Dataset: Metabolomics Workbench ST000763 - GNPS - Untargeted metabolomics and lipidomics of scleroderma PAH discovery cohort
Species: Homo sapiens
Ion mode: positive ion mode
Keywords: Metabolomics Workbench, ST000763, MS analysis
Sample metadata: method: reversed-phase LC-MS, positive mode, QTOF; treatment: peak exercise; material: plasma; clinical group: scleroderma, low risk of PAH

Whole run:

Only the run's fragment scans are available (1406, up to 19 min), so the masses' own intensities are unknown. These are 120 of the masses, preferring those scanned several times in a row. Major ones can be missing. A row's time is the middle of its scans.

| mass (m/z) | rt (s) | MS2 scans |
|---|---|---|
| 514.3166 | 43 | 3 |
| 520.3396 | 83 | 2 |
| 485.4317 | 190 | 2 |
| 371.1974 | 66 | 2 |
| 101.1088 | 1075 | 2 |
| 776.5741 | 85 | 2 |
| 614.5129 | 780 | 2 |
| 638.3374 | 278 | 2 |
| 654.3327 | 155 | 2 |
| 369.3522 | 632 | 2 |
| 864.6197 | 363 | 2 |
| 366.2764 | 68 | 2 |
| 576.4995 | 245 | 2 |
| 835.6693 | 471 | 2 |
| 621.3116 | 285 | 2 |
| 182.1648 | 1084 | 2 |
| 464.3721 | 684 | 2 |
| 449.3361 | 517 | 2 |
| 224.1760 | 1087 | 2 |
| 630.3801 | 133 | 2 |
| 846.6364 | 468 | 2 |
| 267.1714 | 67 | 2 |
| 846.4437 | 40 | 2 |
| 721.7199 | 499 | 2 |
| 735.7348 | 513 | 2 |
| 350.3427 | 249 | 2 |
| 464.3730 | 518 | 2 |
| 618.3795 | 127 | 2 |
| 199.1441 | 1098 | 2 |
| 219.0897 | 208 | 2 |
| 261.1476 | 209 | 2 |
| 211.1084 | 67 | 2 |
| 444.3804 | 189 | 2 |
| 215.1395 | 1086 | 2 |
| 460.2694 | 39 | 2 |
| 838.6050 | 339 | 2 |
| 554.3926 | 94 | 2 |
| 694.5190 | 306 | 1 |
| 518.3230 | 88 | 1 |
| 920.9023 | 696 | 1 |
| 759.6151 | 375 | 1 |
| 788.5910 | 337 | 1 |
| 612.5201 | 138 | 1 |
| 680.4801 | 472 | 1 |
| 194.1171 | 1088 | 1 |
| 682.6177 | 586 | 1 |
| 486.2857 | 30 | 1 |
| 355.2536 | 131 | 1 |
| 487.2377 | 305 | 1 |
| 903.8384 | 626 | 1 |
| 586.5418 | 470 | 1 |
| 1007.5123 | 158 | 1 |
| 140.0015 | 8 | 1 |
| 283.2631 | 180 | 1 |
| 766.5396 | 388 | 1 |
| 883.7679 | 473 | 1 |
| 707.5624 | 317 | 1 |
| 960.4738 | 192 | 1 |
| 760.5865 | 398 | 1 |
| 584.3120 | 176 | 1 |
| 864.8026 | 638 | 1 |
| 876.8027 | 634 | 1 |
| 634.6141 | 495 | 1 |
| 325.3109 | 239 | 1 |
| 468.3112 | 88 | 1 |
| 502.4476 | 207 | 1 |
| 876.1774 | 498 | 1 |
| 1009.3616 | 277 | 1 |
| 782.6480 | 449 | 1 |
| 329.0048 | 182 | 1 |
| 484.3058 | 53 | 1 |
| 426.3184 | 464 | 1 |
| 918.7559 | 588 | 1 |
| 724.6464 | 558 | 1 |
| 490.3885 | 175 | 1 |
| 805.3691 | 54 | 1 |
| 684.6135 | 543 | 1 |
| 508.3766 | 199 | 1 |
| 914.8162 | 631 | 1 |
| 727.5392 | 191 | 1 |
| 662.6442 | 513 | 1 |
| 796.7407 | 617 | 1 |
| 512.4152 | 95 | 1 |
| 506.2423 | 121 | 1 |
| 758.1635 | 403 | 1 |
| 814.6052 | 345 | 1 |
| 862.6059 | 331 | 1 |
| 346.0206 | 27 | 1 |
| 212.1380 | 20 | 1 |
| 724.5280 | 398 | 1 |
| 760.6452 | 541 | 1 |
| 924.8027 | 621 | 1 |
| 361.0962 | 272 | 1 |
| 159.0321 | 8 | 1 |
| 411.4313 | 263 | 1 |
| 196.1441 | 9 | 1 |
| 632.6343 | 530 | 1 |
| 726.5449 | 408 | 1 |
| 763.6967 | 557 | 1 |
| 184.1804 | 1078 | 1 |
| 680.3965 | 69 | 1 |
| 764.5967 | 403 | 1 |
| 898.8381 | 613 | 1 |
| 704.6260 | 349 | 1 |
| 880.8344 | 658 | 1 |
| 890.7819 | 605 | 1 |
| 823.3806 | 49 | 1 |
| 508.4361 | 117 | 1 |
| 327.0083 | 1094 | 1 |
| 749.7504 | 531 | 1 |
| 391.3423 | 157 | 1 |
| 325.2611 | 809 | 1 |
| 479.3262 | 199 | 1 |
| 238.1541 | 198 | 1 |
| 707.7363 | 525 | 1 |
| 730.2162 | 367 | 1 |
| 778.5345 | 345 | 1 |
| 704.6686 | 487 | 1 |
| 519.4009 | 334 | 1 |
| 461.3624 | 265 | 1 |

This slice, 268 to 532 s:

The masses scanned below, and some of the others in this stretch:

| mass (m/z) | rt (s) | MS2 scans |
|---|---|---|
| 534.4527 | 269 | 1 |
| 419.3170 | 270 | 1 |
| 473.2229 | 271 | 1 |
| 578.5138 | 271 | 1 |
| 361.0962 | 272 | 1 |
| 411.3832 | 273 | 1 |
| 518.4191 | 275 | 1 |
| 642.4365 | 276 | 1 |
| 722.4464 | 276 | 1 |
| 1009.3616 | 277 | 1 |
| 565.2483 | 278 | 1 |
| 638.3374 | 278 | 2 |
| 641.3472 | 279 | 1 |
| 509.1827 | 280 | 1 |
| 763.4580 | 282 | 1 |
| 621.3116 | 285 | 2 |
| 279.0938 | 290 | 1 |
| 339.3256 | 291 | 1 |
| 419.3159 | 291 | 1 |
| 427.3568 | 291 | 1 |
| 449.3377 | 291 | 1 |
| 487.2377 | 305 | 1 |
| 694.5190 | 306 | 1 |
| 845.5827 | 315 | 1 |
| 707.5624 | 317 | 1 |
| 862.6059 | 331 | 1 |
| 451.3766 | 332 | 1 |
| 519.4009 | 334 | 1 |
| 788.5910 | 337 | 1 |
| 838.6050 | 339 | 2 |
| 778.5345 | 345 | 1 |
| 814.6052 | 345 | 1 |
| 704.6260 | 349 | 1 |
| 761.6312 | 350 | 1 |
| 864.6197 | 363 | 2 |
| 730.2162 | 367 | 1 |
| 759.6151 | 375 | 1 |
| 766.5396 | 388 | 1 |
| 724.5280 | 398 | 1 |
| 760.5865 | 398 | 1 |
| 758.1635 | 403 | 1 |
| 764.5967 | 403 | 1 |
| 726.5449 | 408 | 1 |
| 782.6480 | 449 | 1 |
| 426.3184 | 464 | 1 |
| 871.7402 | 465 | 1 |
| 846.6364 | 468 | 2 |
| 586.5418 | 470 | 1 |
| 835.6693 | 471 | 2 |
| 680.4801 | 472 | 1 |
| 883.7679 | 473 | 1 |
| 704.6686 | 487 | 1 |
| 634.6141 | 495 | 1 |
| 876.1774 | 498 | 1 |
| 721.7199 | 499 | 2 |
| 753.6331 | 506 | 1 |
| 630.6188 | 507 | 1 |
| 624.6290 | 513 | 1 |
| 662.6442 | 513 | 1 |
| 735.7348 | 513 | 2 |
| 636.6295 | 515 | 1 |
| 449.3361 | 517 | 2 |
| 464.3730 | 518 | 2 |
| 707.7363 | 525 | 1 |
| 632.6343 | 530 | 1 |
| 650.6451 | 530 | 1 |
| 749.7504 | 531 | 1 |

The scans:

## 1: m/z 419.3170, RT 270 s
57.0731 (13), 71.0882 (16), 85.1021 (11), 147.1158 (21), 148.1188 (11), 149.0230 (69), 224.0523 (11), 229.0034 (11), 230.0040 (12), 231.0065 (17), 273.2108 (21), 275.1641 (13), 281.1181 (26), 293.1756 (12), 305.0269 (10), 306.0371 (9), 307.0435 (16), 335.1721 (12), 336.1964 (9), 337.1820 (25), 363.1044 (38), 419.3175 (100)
Composition C26H43O4+; not identified further.

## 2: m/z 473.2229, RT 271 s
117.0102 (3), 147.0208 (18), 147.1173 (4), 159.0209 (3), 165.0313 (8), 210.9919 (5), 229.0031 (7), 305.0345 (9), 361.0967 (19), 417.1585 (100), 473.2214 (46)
Neutral losses: C4H8 to 417.1585. Candidate ion formulas, none certain: C23H39O6P2+ 0.22. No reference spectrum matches.

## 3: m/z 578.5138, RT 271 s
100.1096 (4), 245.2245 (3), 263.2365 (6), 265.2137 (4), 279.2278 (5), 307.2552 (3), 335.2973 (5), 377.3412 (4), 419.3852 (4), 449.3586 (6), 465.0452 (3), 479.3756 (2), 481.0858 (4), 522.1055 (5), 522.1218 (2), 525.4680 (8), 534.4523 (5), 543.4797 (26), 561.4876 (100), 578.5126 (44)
Ion C36H68NO4+, likely [M+NH4]+ of C36H64O4; structure open. Likely class: Fatty Acyls. This scan alone may not settle the call.
Assigned peaks:
263.2365 C18H31O+
377.3412 C25H45O2+
525.4680 C36H61O2+
534.4523 C33H60NO4+
543.4797 C36H63O3+
561.4876 C36H65O4+
578.5126 C36H68NO4+ (precursor)

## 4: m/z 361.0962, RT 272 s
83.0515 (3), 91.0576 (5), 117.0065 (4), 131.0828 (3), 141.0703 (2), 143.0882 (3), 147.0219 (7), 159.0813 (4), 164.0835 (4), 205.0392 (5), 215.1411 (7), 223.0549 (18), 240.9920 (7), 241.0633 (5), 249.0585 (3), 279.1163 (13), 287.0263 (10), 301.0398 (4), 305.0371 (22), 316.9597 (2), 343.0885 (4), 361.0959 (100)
Best ion formula, uncertain: C15H23O6P2+. Possibly formed in the source.

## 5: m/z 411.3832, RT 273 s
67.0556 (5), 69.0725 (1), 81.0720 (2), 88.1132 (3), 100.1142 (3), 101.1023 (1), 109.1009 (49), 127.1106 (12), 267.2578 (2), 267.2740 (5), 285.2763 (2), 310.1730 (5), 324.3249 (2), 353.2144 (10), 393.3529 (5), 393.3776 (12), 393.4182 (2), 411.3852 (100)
Best ion formula, uncertain: C26H51O3+. This scan alone may not settle the call.
Assigned peaks:
109.1009 C8H13+
411.3852 C26H51O3+ (precursor)

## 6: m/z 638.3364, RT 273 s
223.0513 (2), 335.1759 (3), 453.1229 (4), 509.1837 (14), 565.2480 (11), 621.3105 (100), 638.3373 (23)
Best ion formula, uncertain: C33H54NO7P2+.
Possible structures for C33H50O7P2 [M+NH4]+ (probability):
CC(C)(C)c1ccc(OP2OCC3(CO2)COP(=O)(Oc2ccc(C(C)(C)C)cc2C(C)(C)C)OC3)c(C(C)(C)C)c1, p=39%
other, p=61%
Assigned peaks:
509.1837 C25H35O7P2+
565.2480 C29H43O7P2+
621.3105 C33H51O7P2+
638.3373 C33H54NO7P2+ (precursor)

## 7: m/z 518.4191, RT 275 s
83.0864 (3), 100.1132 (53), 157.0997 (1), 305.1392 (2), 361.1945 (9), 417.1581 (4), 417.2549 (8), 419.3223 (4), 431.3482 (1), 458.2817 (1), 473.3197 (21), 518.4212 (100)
Fragments with one fitting formula: 100.1132 C6H14N+, 83.0864 C6H11+. Formula: undetermined. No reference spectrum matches.

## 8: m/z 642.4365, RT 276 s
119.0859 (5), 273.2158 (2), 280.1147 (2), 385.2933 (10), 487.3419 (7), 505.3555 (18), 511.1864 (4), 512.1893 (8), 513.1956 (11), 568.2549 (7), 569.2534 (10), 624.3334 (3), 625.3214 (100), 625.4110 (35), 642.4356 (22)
Neutral losses: NH3 to 625.4110. Fragments with one fitting formula: 119.0859 C9H11+. Formula: undetermined. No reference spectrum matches.

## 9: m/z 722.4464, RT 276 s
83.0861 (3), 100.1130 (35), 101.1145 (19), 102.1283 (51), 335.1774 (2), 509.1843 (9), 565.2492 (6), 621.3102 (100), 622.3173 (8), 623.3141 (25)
Fragments with one fitting formula: 102.1283 C6H16N+, 100.1130 C6H14N+. Candidate ion formulas, none certain: C32H69NO14P+ 0.10. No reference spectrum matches.

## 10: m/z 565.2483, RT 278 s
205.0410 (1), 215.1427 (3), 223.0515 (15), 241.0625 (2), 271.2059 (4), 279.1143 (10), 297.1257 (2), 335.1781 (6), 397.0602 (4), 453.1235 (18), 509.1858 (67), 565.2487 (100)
Best ion formula, uncertain: C29H43O7P2+.
Assigned peaks:
215.1427 C15H19O+
223.0515 C11H12O3P+
271.2059 C19H27O+
279.1143 C15H20O3P+
397.0602 C17H19O7P2+
453.1235 C21H27O7P2+
509.1858 C25H35O7P2+
565.2487 C29H43O7P2+ (precursor)

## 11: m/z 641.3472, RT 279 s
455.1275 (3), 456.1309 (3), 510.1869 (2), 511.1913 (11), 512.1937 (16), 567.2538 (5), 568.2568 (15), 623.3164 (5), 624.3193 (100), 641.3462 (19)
Neutral losses: NH3 to 624.3193. Formula: undetermined. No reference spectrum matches.

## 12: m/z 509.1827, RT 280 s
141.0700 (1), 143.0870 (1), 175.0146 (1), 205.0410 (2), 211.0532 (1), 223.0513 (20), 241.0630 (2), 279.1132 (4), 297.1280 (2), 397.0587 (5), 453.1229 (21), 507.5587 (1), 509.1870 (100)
Likely metal adduct ion.

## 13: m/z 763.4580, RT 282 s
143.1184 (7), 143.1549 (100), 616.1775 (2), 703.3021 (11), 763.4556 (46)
Fragments with one fitting formula: 143.1549 C8H19N2+, 143.1184 C7H15N2O+. Formula: undetermined. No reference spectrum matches.

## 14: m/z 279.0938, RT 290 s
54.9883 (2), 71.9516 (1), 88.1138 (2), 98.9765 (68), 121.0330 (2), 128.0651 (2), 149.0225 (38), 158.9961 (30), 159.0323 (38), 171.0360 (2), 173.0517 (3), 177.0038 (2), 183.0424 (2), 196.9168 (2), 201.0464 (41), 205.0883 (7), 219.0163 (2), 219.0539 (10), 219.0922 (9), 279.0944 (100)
Composition C18H16OP+; not identified further. Some main peaks are unassigned, so the spectrum may be mixed.

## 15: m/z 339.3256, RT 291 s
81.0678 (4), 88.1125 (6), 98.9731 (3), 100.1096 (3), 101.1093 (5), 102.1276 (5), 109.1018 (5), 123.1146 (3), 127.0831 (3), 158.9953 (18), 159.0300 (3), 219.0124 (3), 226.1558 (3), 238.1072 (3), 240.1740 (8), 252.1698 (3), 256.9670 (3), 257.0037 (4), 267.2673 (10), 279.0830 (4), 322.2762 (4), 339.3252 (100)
Best ion formula, uncertain: C22H43O2+.

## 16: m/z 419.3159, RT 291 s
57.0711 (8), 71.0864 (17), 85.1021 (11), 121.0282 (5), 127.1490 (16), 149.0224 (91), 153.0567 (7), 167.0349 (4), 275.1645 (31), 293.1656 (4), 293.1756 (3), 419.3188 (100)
[M+H]+ of C26H42O4; probably Diisononyl phthalate, CC(C)CCCCCCOC(=O)c1ccccc1C(=O)OCCCCCCC(C)C or a near isomer.

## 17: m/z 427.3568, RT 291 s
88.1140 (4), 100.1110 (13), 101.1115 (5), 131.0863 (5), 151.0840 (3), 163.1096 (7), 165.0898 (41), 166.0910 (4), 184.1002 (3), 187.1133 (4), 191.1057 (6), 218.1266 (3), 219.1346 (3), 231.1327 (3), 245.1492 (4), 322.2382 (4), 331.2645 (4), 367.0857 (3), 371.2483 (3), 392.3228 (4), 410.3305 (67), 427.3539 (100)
Neutral losses: NH3 to 410.3305. Fragments with one fitting formula: 131.0863 C10H11+. Candidate ion formulas, none certain: C24H48ClN4+ 0.10. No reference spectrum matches.

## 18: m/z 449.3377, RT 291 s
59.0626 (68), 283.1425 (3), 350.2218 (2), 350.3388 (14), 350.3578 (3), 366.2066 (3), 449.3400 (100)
Best ion formula, uncertain: C29H46NaO2+. This ion alone may not settle the call.

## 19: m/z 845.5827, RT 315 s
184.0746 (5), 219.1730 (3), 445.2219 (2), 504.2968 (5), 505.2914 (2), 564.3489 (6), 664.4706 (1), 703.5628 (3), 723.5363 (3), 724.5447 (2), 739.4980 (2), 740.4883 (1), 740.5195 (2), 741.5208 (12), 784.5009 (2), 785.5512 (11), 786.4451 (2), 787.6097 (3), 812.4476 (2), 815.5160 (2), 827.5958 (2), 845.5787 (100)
A weak lead: PC 40:9, C48H78NO8P, [M+NH4]+. This ion alone may not settle the call.
Assigned peaks:
184.0746 C5H15NO4P+
564.3489 C31H51NO6P+
724.5447 C45H75NO4P+
739.4980 C44H70NO6P+•
740.4883 C43H69N2O6P+•
740.5195 C41H75NO8P+
784.5009 C46H73O8P+•
785.5512 C47H78O7P+
845.5787 C48H82N2O8P+ (precursor)

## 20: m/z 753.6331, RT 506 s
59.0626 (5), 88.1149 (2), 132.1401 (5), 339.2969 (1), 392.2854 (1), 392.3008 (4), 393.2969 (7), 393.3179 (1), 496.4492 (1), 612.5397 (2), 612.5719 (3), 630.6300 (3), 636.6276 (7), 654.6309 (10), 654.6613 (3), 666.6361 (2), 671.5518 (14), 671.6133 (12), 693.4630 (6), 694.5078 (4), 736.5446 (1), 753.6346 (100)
Best ion formula, uncertain: C44H85N2O7+. This ion alone may not settle the call.
Assigned peaks:
392.3008 C20H42NO6+
393.2969 C19H41N2O6+
393.3179 C28H41O+
612.5719 C41H74NO2+
636.6276 C41H82NO3+
671.5518 C42H73NO5+•
671.6133 C43H79N2O3+
753.6346 C44H85N2O7+ (precursor)

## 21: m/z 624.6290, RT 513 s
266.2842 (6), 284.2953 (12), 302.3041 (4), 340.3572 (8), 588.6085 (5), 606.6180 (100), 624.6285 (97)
[M+H]+ of Cer 40:0;O2, C40H81NO3; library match, given at the level the spectrum supports. Belongs to ceramide.
Assigned peaks:
266.2842 C18H36N+
284.2953 C18H38NO+
302.3041 C18H40NO2+
340.3572 C22H46NO+
588.6085 C40H78NO+
606.6180 C40H80NO2+
624.6285 C40H82NO3+ (precursor)

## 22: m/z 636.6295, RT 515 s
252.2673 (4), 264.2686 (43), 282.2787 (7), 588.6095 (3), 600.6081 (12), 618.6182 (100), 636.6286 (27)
The fragments point to ceramide: Cer 18:1;O2/23:0, C41H81NO3, [M+H]+. Double-bond positions are not determined.
Assigned peaks:
252.2673 C17H34N+
264.2686 C18H34N+
282.2787 C18H36NO+
600.6081 C41H78NO+
618.6182 C41H80NO2+
636.6286 C41H82NO3+ (precursor)

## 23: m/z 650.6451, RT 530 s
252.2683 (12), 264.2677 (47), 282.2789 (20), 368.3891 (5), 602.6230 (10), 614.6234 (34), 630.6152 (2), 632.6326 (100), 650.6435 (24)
[M+H]+ of Cer 18:1;O2/24:0, C42H83NO3 (rule-based lipid annotation).
Assigned peaks:
252.2683 C17H34N+
264.2677 C18H34N+
282.2789 C18H36NO+
368.3891 C24H50NO+
602.6230 C41H80NO+
614.6234 C42H80NO+
632.6326 C42H82NO2+
650.6435 C42H84NO3+ (precursor)

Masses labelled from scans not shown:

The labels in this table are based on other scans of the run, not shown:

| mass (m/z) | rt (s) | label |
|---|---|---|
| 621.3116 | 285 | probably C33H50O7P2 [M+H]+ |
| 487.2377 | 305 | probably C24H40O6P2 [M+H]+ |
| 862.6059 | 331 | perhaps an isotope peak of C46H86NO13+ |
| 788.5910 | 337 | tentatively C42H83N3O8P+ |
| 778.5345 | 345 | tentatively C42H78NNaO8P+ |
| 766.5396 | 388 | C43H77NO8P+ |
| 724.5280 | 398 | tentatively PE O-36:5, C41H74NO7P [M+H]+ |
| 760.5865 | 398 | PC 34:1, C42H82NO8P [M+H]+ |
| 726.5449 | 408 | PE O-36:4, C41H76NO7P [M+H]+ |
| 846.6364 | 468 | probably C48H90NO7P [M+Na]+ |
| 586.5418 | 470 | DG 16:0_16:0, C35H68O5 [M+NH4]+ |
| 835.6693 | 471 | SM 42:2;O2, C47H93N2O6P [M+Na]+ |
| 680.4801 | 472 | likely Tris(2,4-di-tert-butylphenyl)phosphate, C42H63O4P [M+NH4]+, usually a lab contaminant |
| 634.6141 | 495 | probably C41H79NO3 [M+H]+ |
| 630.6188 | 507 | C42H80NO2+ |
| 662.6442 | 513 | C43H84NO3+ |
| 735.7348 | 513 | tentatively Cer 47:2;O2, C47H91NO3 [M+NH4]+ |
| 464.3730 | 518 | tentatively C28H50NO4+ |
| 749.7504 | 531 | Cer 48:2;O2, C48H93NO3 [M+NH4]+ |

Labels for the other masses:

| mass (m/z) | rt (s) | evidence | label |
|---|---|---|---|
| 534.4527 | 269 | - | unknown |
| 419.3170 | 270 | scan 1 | probably C26H43O4+ |
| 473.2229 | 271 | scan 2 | unknown |
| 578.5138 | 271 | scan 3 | probably C36H64O4 [M+NH4]+ |
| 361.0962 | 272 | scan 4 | tentatively C15H23O6P2+ |
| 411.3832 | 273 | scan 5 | tentatively C26H51O3+ |
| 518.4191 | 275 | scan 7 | unknown |
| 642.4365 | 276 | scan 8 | unknown |
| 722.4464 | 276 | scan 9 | unknown |
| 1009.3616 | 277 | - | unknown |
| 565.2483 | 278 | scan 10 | tentatively C29H43O7P2+ |
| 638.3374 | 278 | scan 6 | tentatively C33H54NO7P2+ |
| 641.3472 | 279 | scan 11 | unknown |
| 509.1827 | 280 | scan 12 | probably a metal adduct ion |
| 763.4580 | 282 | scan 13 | unknown |
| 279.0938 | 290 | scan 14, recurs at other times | probably C18H16OP+ (the spectrum may be mixed) (perhaps background, or a peak's tail) |
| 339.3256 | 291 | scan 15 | tentatively C22H43O2+ |
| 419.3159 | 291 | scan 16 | likely Diisononyl phthalate or an isomer, C26H42O4 [M+H]+, usually a lab contaminant |
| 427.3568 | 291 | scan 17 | unknown |
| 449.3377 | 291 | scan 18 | tentatively C29H46NaO2+ |
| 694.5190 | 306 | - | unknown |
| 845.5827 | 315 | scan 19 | tentatively PC 40:9, C48H78NO8P [M+NH4]+ |
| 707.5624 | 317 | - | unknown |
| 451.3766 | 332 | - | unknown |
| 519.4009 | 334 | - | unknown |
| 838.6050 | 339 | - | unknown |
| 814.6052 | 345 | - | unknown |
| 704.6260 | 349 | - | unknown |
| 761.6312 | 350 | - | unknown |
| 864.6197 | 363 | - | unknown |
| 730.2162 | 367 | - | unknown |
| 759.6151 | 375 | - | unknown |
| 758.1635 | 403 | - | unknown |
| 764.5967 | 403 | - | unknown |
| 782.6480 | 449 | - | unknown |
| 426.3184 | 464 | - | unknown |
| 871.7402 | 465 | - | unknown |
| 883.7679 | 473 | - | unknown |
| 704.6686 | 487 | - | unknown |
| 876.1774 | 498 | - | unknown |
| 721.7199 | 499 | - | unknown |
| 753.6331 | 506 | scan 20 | tentatively C44H85N2O7+ |
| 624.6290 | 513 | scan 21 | putatively Cer 40:0;O2, C40H81NO3 [M+H]+ |
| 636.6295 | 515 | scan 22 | Cer 18:1;O2/23:0, C41H81NO3 [M+H]+ |
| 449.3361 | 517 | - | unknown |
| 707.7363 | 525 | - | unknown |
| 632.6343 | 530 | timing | probably [M+H-H2O]+ of the molecule that gives 650.6451 (Cer 18:1;O2/24:0) |
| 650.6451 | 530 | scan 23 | Cer 18:1;O2/24:0, C42H83NO3 [M+H]+ |

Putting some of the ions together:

- At 530 s, 2 masses probably come from one molecule, Cer 18:1;O2/24:0 (C42H83NO3): 650.6451 [M+H]+ and 632.6343 [M+H-H2O]+.